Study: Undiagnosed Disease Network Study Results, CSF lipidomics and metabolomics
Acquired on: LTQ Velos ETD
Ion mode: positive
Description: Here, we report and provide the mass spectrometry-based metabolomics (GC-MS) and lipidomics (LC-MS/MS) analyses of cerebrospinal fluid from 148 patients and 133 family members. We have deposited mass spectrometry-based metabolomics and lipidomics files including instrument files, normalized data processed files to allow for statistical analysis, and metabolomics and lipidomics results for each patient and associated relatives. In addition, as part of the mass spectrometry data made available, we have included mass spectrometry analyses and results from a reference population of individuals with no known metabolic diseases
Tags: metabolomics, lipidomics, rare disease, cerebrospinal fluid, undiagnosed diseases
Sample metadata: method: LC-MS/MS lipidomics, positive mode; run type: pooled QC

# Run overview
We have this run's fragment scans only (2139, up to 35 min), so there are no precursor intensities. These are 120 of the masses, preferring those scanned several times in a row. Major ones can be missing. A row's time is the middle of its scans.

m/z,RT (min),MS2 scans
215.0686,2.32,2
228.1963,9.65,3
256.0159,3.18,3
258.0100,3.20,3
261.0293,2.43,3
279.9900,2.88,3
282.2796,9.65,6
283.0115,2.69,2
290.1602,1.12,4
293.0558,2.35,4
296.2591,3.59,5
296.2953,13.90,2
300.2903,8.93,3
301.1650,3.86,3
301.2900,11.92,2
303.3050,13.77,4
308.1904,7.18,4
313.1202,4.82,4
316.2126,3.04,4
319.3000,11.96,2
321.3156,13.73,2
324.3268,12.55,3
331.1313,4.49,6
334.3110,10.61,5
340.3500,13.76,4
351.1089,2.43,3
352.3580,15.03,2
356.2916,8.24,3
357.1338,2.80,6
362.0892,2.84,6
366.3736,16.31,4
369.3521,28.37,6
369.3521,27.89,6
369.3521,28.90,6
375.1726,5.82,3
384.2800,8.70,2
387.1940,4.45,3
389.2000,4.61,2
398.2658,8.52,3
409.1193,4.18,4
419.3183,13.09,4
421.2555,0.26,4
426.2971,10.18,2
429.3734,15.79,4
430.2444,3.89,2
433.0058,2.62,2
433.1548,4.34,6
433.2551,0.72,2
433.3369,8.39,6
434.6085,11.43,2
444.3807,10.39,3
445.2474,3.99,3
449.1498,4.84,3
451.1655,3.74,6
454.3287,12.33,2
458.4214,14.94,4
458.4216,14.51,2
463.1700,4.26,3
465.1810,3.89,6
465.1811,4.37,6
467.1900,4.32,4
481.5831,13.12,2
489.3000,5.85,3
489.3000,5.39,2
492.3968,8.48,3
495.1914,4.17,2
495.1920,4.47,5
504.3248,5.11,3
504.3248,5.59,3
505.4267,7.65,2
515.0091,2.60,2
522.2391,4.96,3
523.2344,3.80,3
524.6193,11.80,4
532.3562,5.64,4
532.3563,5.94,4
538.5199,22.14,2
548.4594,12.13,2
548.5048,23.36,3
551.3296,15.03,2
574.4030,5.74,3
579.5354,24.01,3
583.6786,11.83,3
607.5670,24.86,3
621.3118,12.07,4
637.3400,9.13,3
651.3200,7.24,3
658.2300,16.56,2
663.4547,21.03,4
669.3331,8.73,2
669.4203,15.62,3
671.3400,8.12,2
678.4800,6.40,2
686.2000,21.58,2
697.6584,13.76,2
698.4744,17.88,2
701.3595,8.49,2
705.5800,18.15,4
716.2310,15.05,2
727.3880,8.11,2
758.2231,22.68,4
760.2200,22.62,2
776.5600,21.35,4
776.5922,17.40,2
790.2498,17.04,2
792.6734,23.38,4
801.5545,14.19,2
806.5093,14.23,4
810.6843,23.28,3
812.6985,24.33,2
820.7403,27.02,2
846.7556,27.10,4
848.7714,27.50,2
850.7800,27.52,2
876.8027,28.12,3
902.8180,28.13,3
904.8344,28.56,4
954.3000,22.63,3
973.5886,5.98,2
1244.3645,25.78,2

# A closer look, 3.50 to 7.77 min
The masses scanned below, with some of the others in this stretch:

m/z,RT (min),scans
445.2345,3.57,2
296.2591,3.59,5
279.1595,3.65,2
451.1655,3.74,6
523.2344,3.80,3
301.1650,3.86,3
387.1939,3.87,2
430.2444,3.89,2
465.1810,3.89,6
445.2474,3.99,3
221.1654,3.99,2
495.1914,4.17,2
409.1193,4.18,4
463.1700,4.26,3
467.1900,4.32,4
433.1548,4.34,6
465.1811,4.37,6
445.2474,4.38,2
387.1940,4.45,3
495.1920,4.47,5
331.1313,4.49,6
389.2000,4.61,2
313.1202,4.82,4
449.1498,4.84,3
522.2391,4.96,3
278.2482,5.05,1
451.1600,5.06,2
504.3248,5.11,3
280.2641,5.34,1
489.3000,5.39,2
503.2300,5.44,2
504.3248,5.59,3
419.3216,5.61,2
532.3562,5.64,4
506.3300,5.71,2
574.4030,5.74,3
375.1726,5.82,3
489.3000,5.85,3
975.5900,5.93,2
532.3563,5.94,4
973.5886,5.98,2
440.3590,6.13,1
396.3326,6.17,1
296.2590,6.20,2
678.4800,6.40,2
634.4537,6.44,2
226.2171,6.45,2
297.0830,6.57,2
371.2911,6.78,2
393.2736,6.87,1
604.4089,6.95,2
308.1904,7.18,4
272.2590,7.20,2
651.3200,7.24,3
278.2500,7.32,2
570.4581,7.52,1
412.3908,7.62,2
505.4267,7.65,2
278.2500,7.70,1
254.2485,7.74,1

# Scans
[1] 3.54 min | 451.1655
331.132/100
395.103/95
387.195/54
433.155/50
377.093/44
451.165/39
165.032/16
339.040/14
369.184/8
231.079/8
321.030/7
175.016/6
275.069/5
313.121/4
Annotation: Losses from the precursor: H2O to 433.155, C4H8 to 395.103. Ranked ion formulas (unconfirmed): C19H33O8P2+ 0.61; C24H29NaO5P+ 0.11. The first would be C19H32O8P2 as [M+H]+. Under C19H33O8P2+: peaks explained: 433.155 C19H31O7P2+, 395.103 C15H25O8P2+, 377.093 C15H23O7P2+, 369.184 C19H30O5P+, 339.040 C11H17O8P2+, 321.030 C11H15O7P2+, 313.121 C15H22O5P+, 231.079 C10H16O4P+, 175.016 C6H8O4P+, 165.032 C5H10O4P+.

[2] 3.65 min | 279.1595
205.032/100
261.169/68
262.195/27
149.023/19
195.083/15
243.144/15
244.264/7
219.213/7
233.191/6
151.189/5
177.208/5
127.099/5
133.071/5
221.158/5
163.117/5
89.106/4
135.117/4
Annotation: Ion C16H23O4+, likely [M+H]+ of C16H22O4; structure open. Much of the strong signal is not assigned to this ion.

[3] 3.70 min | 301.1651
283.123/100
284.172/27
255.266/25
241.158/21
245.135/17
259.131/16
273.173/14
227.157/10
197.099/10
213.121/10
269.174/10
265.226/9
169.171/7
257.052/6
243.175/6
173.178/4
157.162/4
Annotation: Ion formula probably C15H25O6+. Another ion of the same compound would help confirm this.

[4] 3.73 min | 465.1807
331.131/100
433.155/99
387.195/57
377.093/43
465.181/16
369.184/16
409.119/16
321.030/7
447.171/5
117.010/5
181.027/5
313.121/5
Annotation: Losses from the precursor: CH4O to 433.155, C4H8 to 409.119. Ranked ion formulas (unconfirmed): C20H35O8P2+ 0.66. The first would be C20H34O8P2 as [M+H]+. Under C20H35O8P2+: fragments: 447.171 C20H33O7P2+, 433.155 C19H31O7P2+, 409.119 C16H27O8P2+, 377.093 C15H23O7P2+, 369.184 C19H30O5P+, 321.030 C11H15O7P2+, 313.121 C15H22O5P+, 181.027 C5H10O5P+.

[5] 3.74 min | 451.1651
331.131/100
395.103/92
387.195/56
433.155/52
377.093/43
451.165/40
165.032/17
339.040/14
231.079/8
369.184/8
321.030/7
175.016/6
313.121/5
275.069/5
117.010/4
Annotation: Losses from the precursor: H2O to 433.155, C4H8 to 395.103. Ranked ion formulas (unconfirmed): C19H33O8P2+ 0.64; C24H29NaO5P+ 0.13. The first would be C19H32O8P2 as [M+H]+. Under C19H33O8P2+: fragments: 433.155 C19H31O7P2+, 395.103 C15H25O8P2+, 377.093 C15H23O7P2+, 369.184 C19H30O5P+, 339.040 C11H17O8P2+, 321.030 C11H15O7P2+, 313.121 C15H22O5P+, 231.079 C10H16O4P+, 175.016 C6H8O4P+, 165.032 C5H10O4P+.

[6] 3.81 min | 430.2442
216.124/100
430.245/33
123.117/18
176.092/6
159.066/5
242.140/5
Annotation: Composition C21H36NO8+; not identified further. Estimated probability 0.99. Class: Carboxylic acids and derivatives.
Fragment ions: 430.245 C21H36NO8+ precursor; 242.140 C12H20NO4+; 216.124 C10H18NO4+; 176.092 C7H14NO4+; 159.066 C7H11O4+; 123.117 C9H15+

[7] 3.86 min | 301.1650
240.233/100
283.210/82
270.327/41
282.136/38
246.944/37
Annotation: Ion formula probably C15H25O6+. Another ion of the same compound would help confirm this.

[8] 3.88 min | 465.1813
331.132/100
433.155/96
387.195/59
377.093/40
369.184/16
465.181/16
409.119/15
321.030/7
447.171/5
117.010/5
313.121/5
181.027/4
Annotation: Losses from the precursor: CH4O to 433.155, C4H8 to 409.119. Ranked ion formulas (unconfirmed): C20H35O8P2+ 0.58. The first would be C20H34O8P2 as [M+H]+. Under C20H35O8P2+: peaks explained: 447.171 C20H33O7P2+, 433.155 C19H31O7P2+, 409.119 C16H27O8P2+, 377.093 C15H23O7P2+, 369.184 C19H30O5P+, 321.030 C11H15O7P2+, 313.121 C15H22O5P+, 181.027 C5H10O5P+.

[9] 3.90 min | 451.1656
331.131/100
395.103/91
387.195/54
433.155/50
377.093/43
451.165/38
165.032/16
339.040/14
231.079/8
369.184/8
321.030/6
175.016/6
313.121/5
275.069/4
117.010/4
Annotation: Losses from the precursor: H2O to 433.155, C4H8 to 395.103. Ranked ion formulas (unconfirmed): C19H33O8P2+ 0.54; C24H29NaO5P+ 0.09. The first would be C19H32O8P2 as [M+H]+. Under C19H33O8P2+: assigned ions: 433.155 C19H31O7P2+, 395.103 C15H25O8P2+, 377.093 C15H23O7P2+, 369.184 C19H30O5P+, 339.040 C11H17O8P2+, 321.030 C11H15O7P2+, 313.121 C15H22O5P+, 231.079 C10H16O4P+, 175.016 C6H8O4P+, 165.032 C5H10O4P+.

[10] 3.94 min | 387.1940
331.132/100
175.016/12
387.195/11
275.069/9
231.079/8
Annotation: Losses from the precursor: C4H8 to 331.132. Ranked ion formulas (unconfirmed): C19H32O6P+ 0.46.

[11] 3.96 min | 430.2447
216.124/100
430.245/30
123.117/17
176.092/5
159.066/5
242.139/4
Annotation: [M+H]+ of C21H35NO8, probably COC(=O)CCC(=O)OCCN1C(C)(C)CC(OC(=O)CCC(=O)OC)CC1(C)C. Estimated probability 0.77.
Possible structures for C21H35NO8 [M+H]+ (probability): COC(=O)CCC(=O)OCCN1C(C)(C)CC(OC(=O)CCC(=O)OC)CC1(C)C, p=77%; other, p=23%
Fragment ions: 430.245 C21H36NO8+ precursor; 242.139 C12H20NO4+; 216.124 C10H18NO4+; 176.092 C7H14NO4+; 159.066 C7H11O4+; 123.117 C9H15+

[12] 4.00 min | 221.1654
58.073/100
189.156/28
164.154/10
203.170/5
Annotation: Ion formula probably C13H21N2O+. Much of the strong signal is not assigned to this ion.

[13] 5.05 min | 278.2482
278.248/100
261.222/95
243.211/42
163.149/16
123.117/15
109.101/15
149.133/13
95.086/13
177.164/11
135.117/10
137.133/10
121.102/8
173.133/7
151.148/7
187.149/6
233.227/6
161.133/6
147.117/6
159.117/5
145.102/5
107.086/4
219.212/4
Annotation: Composition C18H32NO+; not identified further. Estimated probability 0.98.
Fragment ions: 278.248 C18H32NO+ precursor; 261.222 C18H29O+ loss of NH3; 243.211 C18H27+ loss of H2O + NH3; 233.227 C17H29+ loss of CH3NO; 219.212 C16H27+ loss of C2H5NO; 177.164 C13H21+; 163.149 C12H19+; 161.133 C12H17+; 151.148 C11H19+; 149.133 C11H17+; 147.117 C11H15+; 145.102 C11H13+; 137.133 C10H17+; 135.117 C10H15+; 123.117 C9H15+; 121.102 C9H13+; 109.101 C8H13+; 107.086 C8H11+; 95.086 C7H11+

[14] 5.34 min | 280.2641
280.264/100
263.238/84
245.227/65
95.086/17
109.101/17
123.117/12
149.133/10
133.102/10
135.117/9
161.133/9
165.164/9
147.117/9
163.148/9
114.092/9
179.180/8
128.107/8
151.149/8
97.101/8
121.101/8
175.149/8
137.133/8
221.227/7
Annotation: A weak lead: FA 18:2 amide, C18H33NO, [M+H]+. Estimated probability 0.60.
Fragment ions: 280.264 C18H34NO+ precursor; 263.238 C18H31O+ loss of NH3; 245.227 C18H29+ loss of H2O + NH3; 221.227 C16H29+ loss of C2H5NO; 179.180 C13H23+; 165.164 C12H21+; 163.148 C12H19+; 151.149 C11H19+; 149.133 C11H17+; 147.117 C11H15+; 137.133 C10H17+; 135.117 C10H15+; 133.102 C10H13+; 128.107 C7H14NO+; 123.117 C9H15+; 121.101 C9H13+; 114.092 C6H12NO+; 109.101 C8H13+; 97.101 C7H13+; 95.086 C7H11+

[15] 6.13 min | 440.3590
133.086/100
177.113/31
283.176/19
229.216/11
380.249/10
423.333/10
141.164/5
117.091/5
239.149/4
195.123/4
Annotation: Ion C22H50NO7+, likely [M+NH4]+ of C22H46O7; structure open. Estimated probability 0.99. Class: Organooxygen compounds.
Possible structures for C22H46O7 [M+NH4]+ (probability): CCCCCCCCCCOCCOCCOCCOCCOCCOCCO, p=48%; CC(C)CCCCCCCOCCOCCOCCOCCOCCOCCO, p=5%; other, p=47%
Fragment ions: 423.333 C22H47O7+ loss of NH3; 283.176 C12H27O7+; 239.149 C10H23O6+; 229.216 C14H29O2+; 195.123 C8H19O5+; 177.113 C8H17O4+; 141.164 C10H21+; 133.086 C6H13O3+; 117.091 C6H13O2+

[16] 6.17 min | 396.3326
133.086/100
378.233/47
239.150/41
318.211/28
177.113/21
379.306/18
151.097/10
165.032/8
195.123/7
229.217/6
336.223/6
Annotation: Ion C20H46NO6+, likely [M+NH4]+ of C20H42O6; structure open. Estimated probability 0.95. Class: Organooxygen compounds.
Possible structures for C20H42O6 [M+NH4]+ (probability): 2-[2-[2-[2-(2-decoxyethoxy)ethoxy]ethoxy]ethoxy]ethanol, CCCCCCCCCCOCCOCCOCCOCCOCCO, p=46%; CCCCCC(C)CCCOCCOCCOCCOCCOCCO, p=5%; CCCCCCC(C)CCOCCOCCOCCOCCOCCO, p=5%; CC(C)CCCCCCCOCCOCCOCCOCCOCCO, p=4%; CCCCCCCC(C)COCCOCCOCCOCCOCCO, p=3%; other, p=37%
Fragment ions: 379.306 C20H43O6+ loss of NH3; 239.150 C10H23O6+; 195.123 C8H19O5+; 177.113 C8H17O4+; 151.097 C6H15O4+; 133.086 C6H13O3+

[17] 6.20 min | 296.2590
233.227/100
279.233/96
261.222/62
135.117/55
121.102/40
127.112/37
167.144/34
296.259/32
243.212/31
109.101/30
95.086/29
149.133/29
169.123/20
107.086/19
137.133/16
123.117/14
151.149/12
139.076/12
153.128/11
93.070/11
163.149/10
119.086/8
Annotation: Composition C18H34NO2+; not identified further. Estimated probability 1.00.
Fragment ions: 296.259 C18H34NO2+ precursor; 279.233 C18H31O2+ loss of NH3; 261.222 C18H29O+ loss of H2O + NH3; 243.212 C18H27+ loss of 2 H2O + NH3; 233.227 C17H29+ loss of CH5NO2; 169.123 C10H17O2+; 167.144 C11H19O+; 163.149 C12H19+; 153.128 C10H17O+; 151.149 C11H19+; 149.133 C11H17+; 139.076 C8H11O2+; 137.133 C10H17+; 135.117 C10H15+; 127.112 C8H15O+; 123.117 C9H15+; 121.102 C9H13+; 119.086 C9H11+; 109.101 C8H13+; 107.086 C8H11+; 95.086 C7H11+; 93.070 C7H9+

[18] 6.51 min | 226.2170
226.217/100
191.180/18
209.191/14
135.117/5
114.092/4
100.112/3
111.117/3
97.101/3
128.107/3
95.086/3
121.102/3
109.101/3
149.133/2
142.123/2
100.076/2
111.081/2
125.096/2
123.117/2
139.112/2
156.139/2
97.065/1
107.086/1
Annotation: Composition C14H28NO+; not identified further. Estimated probability 0.92. Class: Fatty Acyls.
Fragment ions: 226.217 C14H28NO+ precursor; 209.191 C14H25O+ loss of NH3; 191.180 C14H23+ loss of H2O + NH3; 156.139 C9H18NO+ loss of C5H10; 149.133 C11H17+; 142.123 C8H16NO+ loss of C6H12; 139.112 C9H15O+ loss of C5H13N; 128.107 C7H14NO+ loss of C7H14; 125.096 C8H13O+; 123.117 C9H15+; 121.102 C9H13+; 114.092 C6H12NO+; 111.117 C8H15+; 111.081 C7H11O+; 109.101 C8H13+; 107.086 C8H11+; 100.112 C6H14N+; 100.076 C5H10NO+; 97.101 C7H13+; 97.065 C6H9O+; 95.086 C7H11+

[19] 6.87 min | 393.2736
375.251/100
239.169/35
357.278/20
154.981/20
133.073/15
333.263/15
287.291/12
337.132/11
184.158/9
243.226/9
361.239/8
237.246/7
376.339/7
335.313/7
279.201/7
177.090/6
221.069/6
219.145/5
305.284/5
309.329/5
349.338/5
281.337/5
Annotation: Composition C20H38N2NaO4+; not identified further. Another ion of the same compound would help confirm this.

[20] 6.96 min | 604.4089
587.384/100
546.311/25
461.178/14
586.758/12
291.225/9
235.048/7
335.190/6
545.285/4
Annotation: Ion formula probably C31H58NO10+. This scan alone may not settle the call.

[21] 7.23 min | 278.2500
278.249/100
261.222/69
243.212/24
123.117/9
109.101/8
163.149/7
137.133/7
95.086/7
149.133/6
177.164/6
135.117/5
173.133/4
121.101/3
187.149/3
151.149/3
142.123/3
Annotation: Low-mass fragments fit 163.149 C12H19+, 149.133 C11H17+, 137.133 C10H17+, 135.117 C10H15+, 123.117 C9H15+, 109.101 C8H13+.

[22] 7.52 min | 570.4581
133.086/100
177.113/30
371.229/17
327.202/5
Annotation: Ion C29H64NO9+, likely [M+NH4]+ of C29H60O9; structure open. Estimated probability 0.92. Class: Organooxygen compounds.
Possible structures for C29H60O9 [M+NH4]+ (probability): CCCCCCCCCCCC(C)OCCOCCOCCOCCOCCOCCOCCOCCO, p=27%; CCCCCCCCCCCCCOCCOCCOCCOCCOCCOCCOCCOCCO, p=18%; other, p=55%
Fragment ions: 371.229 C16H35O9+; 327.202 C14H31O8+; 177.113 C8H17O4+; 133.086 C6H13O3+

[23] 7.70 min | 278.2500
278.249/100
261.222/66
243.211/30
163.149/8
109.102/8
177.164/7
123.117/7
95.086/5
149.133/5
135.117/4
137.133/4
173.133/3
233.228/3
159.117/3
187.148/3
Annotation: Low-mass fragments fit 163.149 C12H19+, 149.133 C11H17+, 137.133 C10H17+, 135.117 C10H15+, 123.117 C9H15+, 109.102 C8H13+.

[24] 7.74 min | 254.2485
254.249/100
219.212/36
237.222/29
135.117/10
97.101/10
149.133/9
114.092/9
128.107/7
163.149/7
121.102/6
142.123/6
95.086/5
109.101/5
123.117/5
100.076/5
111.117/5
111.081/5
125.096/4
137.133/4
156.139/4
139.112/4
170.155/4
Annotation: Ion C16H32NO+, likely [M+H]+ of C16H31NO; structure open. Estimated probability 0.91.
Fragment ions: 254.249 C16H32NO+ precursor; 237.222 C16H29O+ loss of NH3; 219.212 C16H27+ loss of H2O + NH3; 170.155 C10H20NO+ loss of C6H12; 156.139 C9H18NO+ loss of C7H14; 142.123 C8H16NO+; 139.112 C9H15O+; 137.133 C10H17+; 135.117 C10H15+; 128.107 C7H14NO+; 125.096 C8H13O+; 123.117 C9H15+; 121.102 C9H13+; 114.092 C6H12NO+; 111.117 C8H15+; 111.081 C7H11O+; 109.101 C8H13+; 100.076 C5H10NO+; 97.101 C7H13+; 95.086 C7H11+

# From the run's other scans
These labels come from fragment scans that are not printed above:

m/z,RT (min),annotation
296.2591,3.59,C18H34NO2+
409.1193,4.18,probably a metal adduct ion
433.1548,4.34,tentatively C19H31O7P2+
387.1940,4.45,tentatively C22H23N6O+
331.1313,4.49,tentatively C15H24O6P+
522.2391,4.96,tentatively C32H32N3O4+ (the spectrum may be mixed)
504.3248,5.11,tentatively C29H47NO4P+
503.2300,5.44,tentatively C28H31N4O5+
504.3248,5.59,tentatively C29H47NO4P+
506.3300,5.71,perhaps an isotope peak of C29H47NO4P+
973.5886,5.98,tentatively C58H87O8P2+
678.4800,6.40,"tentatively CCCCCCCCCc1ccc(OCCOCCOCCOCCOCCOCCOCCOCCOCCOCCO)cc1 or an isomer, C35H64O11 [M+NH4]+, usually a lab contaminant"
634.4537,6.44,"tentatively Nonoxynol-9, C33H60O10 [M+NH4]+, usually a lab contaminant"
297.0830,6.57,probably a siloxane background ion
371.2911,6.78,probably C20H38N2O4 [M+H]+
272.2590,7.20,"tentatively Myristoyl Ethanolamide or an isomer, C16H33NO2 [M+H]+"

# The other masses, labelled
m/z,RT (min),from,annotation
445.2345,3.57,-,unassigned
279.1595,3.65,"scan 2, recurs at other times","probably C16H22O4 [M+H]+ (the spectrum may be mixed) (perhaps background, or a peak's tail)"
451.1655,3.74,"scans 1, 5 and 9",unassigned
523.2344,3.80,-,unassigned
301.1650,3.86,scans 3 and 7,tentatively C15H25O6+
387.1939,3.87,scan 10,unassigned
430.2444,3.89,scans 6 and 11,"likely COC(=O)CCC(=O)OCCN1C(C)(C)CC(OC(=O)CCC(=O)OC)CC1(C)C, C21H35NO8 [M+H]+, usually a lab contaminant"
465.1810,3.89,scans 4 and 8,unassigned
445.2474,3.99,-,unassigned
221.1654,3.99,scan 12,tentatively C13H21N2O+ (the spectrum may be mixed)
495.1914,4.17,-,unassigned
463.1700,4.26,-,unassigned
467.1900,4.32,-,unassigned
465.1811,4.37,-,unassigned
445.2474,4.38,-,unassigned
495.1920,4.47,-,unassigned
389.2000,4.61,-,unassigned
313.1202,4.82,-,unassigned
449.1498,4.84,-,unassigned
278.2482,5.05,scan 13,C18H32NO+
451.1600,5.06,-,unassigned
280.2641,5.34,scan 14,"tentatively FA 18:2 amide, C18H33NO [M+H]+"
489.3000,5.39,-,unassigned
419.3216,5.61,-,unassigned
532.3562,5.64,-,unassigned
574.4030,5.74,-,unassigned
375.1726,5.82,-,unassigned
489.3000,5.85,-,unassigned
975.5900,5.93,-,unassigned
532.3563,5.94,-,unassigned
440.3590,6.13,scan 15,probably C22H46O7 [M+NH4]+
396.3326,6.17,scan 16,probably C20H42O6 [M+NH4]+
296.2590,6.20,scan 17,C18H34NO2+
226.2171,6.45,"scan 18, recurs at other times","C14H28NO+ (perhaps background, or a peak's tail)"
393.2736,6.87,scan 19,probably C20H38N2NaO4+
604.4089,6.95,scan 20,tentatively C31H58NO10+
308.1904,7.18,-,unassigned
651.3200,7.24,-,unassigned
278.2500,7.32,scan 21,unassigned
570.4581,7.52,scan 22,probably C29H60O9 [M+NH4]+
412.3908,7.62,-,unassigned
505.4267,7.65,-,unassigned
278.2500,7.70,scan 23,unassigned
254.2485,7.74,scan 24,probably C16H31NO [M+H]+